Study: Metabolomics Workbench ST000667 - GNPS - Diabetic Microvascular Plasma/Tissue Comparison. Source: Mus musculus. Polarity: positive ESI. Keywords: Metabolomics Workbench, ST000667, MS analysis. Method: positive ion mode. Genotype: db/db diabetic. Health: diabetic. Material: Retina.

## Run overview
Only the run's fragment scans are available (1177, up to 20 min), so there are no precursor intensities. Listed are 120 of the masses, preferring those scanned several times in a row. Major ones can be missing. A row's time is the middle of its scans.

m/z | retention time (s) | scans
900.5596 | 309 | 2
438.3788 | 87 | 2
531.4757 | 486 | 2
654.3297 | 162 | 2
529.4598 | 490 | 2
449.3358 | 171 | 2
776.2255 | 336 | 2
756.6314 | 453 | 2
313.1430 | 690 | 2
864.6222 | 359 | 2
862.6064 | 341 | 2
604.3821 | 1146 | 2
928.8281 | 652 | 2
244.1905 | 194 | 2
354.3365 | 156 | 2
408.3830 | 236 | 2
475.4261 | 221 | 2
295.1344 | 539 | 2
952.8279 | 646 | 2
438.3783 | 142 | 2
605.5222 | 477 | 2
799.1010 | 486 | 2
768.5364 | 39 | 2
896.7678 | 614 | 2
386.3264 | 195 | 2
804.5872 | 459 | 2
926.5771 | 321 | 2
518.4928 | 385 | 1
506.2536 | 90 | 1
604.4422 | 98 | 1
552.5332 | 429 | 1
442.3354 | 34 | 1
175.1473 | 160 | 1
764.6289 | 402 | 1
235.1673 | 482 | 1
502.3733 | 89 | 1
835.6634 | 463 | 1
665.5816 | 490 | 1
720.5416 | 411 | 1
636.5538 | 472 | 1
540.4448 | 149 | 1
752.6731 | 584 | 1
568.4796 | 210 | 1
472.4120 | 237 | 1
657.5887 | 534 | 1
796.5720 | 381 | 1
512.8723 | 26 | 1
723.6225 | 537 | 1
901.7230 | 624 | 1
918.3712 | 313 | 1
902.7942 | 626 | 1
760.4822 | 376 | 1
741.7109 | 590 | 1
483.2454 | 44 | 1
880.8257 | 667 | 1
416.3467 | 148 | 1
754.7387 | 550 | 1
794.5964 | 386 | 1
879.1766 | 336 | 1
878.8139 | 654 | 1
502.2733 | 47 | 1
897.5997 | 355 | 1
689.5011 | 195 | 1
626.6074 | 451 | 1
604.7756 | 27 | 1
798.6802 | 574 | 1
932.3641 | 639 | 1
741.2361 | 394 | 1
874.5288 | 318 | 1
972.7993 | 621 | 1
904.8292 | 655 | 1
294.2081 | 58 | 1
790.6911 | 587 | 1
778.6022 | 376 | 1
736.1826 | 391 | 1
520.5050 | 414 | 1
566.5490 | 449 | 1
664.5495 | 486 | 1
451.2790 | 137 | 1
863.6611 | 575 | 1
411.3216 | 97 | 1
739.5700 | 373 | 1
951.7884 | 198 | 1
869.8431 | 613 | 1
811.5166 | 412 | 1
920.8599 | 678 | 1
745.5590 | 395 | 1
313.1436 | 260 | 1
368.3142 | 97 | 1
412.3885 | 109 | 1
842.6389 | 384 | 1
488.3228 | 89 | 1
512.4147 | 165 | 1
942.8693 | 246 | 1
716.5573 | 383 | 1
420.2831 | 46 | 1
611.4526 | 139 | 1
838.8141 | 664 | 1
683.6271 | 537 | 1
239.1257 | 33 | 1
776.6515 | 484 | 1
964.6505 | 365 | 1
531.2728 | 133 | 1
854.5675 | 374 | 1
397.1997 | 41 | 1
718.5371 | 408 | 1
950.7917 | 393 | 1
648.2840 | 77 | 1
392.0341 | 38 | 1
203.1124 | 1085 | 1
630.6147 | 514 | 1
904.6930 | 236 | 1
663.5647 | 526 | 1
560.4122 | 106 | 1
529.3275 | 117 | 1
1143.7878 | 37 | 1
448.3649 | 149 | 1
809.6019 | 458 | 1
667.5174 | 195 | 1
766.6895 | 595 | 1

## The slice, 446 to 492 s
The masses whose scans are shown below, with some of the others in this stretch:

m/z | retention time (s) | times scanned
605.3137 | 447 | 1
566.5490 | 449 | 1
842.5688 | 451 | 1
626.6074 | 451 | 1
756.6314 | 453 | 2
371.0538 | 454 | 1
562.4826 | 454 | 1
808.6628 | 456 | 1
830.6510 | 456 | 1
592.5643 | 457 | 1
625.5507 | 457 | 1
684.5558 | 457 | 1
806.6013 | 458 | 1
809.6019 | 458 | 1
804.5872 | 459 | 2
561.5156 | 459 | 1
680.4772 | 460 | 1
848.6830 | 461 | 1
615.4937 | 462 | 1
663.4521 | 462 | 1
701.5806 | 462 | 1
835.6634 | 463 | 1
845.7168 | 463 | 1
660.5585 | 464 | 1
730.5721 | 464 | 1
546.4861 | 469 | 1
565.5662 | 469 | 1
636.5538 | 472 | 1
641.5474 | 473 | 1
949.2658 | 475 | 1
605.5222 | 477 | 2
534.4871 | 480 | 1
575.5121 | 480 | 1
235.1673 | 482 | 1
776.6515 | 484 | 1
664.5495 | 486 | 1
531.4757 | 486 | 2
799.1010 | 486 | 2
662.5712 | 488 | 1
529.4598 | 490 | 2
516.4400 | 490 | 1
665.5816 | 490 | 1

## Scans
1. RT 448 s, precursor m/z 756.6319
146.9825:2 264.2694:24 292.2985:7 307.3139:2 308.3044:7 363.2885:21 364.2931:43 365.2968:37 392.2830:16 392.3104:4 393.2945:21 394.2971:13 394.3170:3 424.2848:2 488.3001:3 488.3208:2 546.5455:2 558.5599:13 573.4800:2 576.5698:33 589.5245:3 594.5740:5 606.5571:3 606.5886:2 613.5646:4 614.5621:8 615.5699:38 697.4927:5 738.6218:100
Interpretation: Likely the lipid HexCer 38:1;O2 (C44H85NO8, [M+H]+). A better scan would help confirm this. Confidence 0.88.
Annotated peaks:
- 264.2694: C18H34N+
- 292.2985: C20H38N+
- 363.2885: C23H39O3+
- 394.2971: C23H40NO4+
- 558.5599: C38H72NO+
- 576.5698: C38H74NO2+
- 615.5699: C41H75O3+
- 738.6218: C44H84NO7+ (loss of H2O)

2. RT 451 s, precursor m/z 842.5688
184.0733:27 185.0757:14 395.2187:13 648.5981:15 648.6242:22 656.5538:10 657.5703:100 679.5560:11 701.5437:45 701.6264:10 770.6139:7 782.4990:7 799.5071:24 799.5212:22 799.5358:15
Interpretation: Best ion formula, uncertain: C49H81NO8P+. Confidence 0.73. Class: Glycerophospholipids.
Annotated peaks:
- 184.0733: C5H15NO4P+
- 395.2187: C18H36O7P+

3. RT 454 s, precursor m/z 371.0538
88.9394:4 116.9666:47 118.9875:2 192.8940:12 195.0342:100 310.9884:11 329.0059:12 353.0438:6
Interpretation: Reads as metal adduct ion. Confidence 0.78.

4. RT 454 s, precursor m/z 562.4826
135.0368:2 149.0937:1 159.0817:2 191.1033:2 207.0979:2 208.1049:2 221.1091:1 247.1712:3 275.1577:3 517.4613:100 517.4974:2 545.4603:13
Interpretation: Candidate ion formulas, none certain: C35H64NO4+, score 0.09. Losses from the precursor: CH3NO to 517.4613.

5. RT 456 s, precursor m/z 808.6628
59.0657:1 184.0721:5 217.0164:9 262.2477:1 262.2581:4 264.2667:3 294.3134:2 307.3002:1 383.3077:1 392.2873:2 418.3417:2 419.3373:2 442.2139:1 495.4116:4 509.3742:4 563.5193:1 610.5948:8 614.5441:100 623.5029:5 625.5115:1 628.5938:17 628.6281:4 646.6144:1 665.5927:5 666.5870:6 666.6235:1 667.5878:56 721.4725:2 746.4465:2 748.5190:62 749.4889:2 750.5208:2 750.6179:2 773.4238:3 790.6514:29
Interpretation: Best ion formula, uncertain: C48H90NO8+.

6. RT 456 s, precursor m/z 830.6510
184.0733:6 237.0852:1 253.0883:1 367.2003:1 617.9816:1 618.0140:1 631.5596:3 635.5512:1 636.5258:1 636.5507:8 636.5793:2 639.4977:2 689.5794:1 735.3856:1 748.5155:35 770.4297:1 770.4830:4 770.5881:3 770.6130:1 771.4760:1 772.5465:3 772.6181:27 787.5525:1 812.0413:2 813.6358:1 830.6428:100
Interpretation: Best ion formula, uncertain: C48H89NNaO8+. This ion alone may not settle the call. Confidence 0.73.
Annotated peaks:
- 636.5507: C37H75NNaO5+
- 639.4977: C39H68NaO5+
- 770.5881: C45H81NNaO7+ (loss of C3H8O)
- 830.6428: precursor

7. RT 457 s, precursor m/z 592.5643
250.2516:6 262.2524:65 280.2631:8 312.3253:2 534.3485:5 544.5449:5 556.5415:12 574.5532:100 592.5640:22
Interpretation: Tentatively the lipid Cer 38:2;O2 (C38H73NO3, [M+H]+). Confidence 0.59.
Annotated peaks:
- 250.2516: C17H32N+
- 262.2524: C18H32N+
- 280.2631: C18H34NO+
- 544.5449: C37H70NO+ (loss of CH4O2)
- 574.5532: C38H72NO2+ (loss of H2O)
- 592.5640: precursor

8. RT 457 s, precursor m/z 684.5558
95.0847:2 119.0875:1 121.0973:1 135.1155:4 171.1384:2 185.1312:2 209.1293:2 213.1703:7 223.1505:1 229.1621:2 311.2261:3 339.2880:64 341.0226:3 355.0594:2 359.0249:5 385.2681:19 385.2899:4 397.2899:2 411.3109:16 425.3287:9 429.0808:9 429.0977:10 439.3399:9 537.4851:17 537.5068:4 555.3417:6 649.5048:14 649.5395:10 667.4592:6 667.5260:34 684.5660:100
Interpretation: Ion C43H74NO5+, likely [M+NH4]+ of C43H70O5; structure open. Confidence 0.76.
Annotated peaks:
- 339.2880: C21H39O3+
- 411.3109: C24H43O5+
- 425.3287: C28H43NO2+•
- 439.3399: C26H47O5+
- 537.4851: C34H65O4+
- 649.5395: C43H71NO3+•
- 667.5260: C43H71O5+ (loss of NH3)

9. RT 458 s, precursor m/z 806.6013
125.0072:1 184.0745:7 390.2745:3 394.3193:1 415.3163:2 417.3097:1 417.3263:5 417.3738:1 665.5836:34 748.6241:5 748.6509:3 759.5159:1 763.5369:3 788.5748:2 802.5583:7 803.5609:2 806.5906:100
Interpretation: Best ion formula, uncertain: C47H85NO7P+.

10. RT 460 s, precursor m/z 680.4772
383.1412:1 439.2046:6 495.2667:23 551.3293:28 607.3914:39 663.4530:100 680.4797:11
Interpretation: [M+NH4]+ of C42H63O4P; probably Tris(2,4-di-tert-butylphenyl)phosphate, CC(C)(C)c1ccc(OP(=O)(Oc2ccc(C(C)(C)C)cc2C(C)(C)C)Oc2ccc(C(C)(C)C)cc2C(C)(C)C)c(C(C)(C)C)c1 or a near isomer. Confidence 0.78. Class: Organic phosphoric acids and derivatives.
Annotated peaks:
- 439.2046: C26H32O4P+
- 495.2667: C30H40O4P+
- 551.3293: C34H48O4P+
- 607.3914: C38H56O4P+ (loss of C4H11N)
- 663.4530: C42H64O4P+ (loss of NH3)
- 680.4797: precursor
Possible structures for C42H63O4P [M+NH4]+ (probability):
- 36% Tris(2,4-di-tert-butylphenyl)phosphate, CC(C)(C)c1ccc(OP(=O)(Oc2ccc(C(C)(C)C)cc2C(C)(C)C)Oc2ccc(C(C)(C)C)cc2C(C)(C)C)c(C(C)(C)C)c1
- 4% tris(3,5-ditert-butylphenyl) phosphate, CC(C)(C)c1cc(OP(=O)(Oc2cc(C(C)(C)C)cc(C(C)(C)C)c2)Oc2cc(C(C)(C)C)cc(C(C)(C)C)c2)cc(C(C)(C)C)c1
- 60% none of these

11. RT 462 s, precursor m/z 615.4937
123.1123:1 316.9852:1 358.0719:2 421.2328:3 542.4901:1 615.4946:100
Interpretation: Composition C37H68NaO5+; not identified further. This ion alone may not settle the call.

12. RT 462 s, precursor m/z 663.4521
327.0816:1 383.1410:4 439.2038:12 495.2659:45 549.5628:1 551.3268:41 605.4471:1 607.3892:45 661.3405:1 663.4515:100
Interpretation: Elutes with scan 10, and the two masses fit one molecule, C42H63O4P, as [M+NH4]+ there and [M+H]+ here. Tris(2,4-di-tert-butylphenyl)phosphate, C42H63O4P, [M+H]+, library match (level 2). SMILES CC(C)(C)c1ccc(OP(=O)(Oc2ccc(C(C)(C)C)cc2C(C)(C)C)Oc2ccc(C(C)(C)C)cc2C(C)(C)C)c(C(C)(C)C)c1. Compound class: Organic acids and derivatives > Organic phosphoric acids and derivatives.
Annotated peaks:
- 383.1410: C22H24O4P+
- 439.2038: C26H32O4P+
- 495.2659: C30H40O4P+
- 551.3268: C34H48O4P+
- 607.3892: C38H56O4P+ (loss of C4H8)
- 663.4515: precursor

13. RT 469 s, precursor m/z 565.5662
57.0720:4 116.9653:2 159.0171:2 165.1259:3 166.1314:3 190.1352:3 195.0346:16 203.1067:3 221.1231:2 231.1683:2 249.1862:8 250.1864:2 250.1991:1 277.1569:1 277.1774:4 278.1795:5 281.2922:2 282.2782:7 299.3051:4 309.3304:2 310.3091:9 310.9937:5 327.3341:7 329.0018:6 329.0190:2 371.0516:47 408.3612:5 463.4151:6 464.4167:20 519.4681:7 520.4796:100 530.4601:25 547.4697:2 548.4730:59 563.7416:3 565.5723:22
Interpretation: Composition C36H73N2O2+; not identified further. A better scan would help confirm this. Some main peaks are unassigned, so the spectrum may be mixed.

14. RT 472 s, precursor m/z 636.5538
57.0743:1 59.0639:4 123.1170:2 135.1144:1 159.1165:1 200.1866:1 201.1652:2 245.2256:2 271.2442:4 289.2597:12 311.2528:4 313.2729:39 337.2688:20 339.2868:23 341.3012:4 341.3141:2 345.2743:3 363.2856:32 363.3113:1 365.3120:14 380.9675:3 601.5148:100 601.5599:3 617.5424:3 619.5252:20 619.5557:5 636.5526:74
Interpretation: Best ion formula, uncertain: C39H74NO5+. This ion alone may not settle the call.

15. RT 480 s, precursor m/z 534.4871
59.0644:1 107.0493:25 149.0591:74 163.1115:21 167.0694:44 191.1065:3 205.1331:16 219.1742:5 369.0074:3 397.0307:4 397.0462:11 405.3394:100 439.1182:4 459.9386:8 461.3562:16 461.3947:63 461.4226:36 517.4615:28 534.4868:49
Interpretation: Composition C34H64NO3+; not identified further. Confidence 1.00.
Annotated peaks:
- 107.0493: C7H7O+
- 149.0591: C9H9O2+
- 163.1115: C11H15O+
- 167.0694: C9H11O3+
- 219.1742: C15H23O+
- 461.4226: C30H55NO2+•
- 517.4615: C34H61O3+ (loss of NH3)
- 534.4868: precursor

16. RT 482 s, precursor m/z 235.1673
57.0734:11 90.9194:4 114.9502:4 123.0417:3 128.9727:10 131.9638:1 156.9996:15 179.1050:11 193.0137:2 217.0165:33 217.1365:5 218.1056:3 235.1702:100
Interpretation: Best ion formula, uncertain: C15H23O2+. A better scan would help confirm this.

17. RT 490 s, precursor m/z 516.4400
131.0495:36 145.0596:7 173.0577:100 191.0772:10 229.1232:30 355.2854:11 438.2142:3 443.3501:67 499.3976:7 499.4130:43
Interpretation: Composition C33H58NO3+; not identified further. Confidence 0.94.
Annotated peaks:
- 131.0495: C9H7O+
- 229.1232: C15H17O2+
- 355.2854: C24H37NO+•
- 443.3501: C29H47O3+ (loss of C4H11N)
- 499.4130: C33H55O3+ (loss of NH3)

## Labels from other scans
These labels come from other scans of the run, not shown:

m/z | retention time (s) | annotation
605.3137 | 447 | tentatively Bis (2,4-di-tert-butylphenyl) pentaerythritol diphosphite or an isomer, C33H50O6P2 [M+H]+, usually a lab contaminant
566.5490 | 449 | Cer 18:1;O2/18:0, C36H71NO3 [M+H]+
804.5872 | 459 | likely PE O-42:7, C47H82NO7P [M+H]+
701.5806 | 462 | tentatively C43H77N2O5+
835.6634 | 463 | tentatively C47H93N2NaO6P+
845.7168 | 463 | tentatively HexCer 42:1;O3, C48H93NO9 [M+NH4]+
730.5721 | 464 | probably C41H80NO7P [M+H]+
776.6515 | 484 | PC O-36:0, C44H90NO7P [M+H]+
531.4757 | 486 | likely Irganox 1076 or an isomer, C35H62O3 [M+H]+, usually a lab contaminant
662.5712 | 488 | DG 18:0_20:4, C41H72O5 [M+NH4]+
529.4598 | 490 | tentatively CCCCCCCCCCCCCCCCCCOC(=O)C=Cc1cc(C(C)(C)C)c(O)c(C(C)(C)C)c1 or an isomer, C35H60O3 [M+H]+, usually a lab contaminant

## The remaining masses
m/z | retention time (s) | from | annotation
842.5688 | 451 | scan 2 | tentatively C49H81NO8P+
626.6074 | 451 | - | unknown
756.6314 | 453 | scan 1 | likely HexCer 38:1;O2, C44H85NO8 [M+H]+
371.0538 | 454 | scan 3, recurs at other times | probably a metal adduct ion (perhaps background, or a peak's tail)
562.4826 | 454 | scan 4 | unknown
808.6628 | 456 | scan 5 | tentatively C48H90NO8+
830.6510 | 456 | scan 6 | tentatively C48H89NNaO8+
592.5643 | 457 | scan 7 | tentatively Cer 38:2;O2, C38H73NO3 [M+H]+
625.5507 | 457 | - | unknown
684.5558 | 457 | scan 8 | probably C43H70O5 [M+NH4]+
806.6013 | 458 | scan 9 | tentatively C47H85NO7P+
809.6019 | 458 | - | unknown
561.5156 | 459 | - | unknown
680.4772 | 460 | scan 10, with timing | probably [M+NH4]+ of the molecule that gives 663.4521 (putatively Tris(2,4-di-tert-butylphenyl)phosphate), usually a lab contaminant
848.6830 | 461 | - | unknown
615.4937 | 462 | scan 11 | probably C37H68NaO5+
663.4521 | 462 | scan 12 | putatively Tris(2,4-di-tert-butylphenyl)phosphate, C42H63O4P [M+H]+, usually a lab contaminant
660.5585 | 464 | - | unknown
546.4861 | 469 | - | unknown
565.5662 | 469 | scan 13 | probably C36H73N2O2+ (the spectrum may be mixed)
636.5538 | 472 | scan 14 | tentatively C39H74NO5+
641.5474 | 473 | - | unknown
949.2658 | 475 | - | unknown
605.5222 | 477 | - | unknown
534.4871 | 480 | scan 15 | C34H64NO3+
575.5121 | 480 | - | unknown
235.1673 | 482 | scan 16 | tentatively C15H23O2+
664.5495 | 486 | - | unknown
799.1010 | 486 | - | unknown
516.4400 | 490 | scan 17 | C33H58NO3+
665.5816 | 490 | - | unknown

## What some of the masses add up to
- At 462 s, 2 masses probably come from one molecule, putatively Tris(2,4-di-tert-butylphenyl)phosphate (C42H63O4P), usually a lab contaminant: 663.4521 [M+H]+ and 680.4772 [M+NH4]+.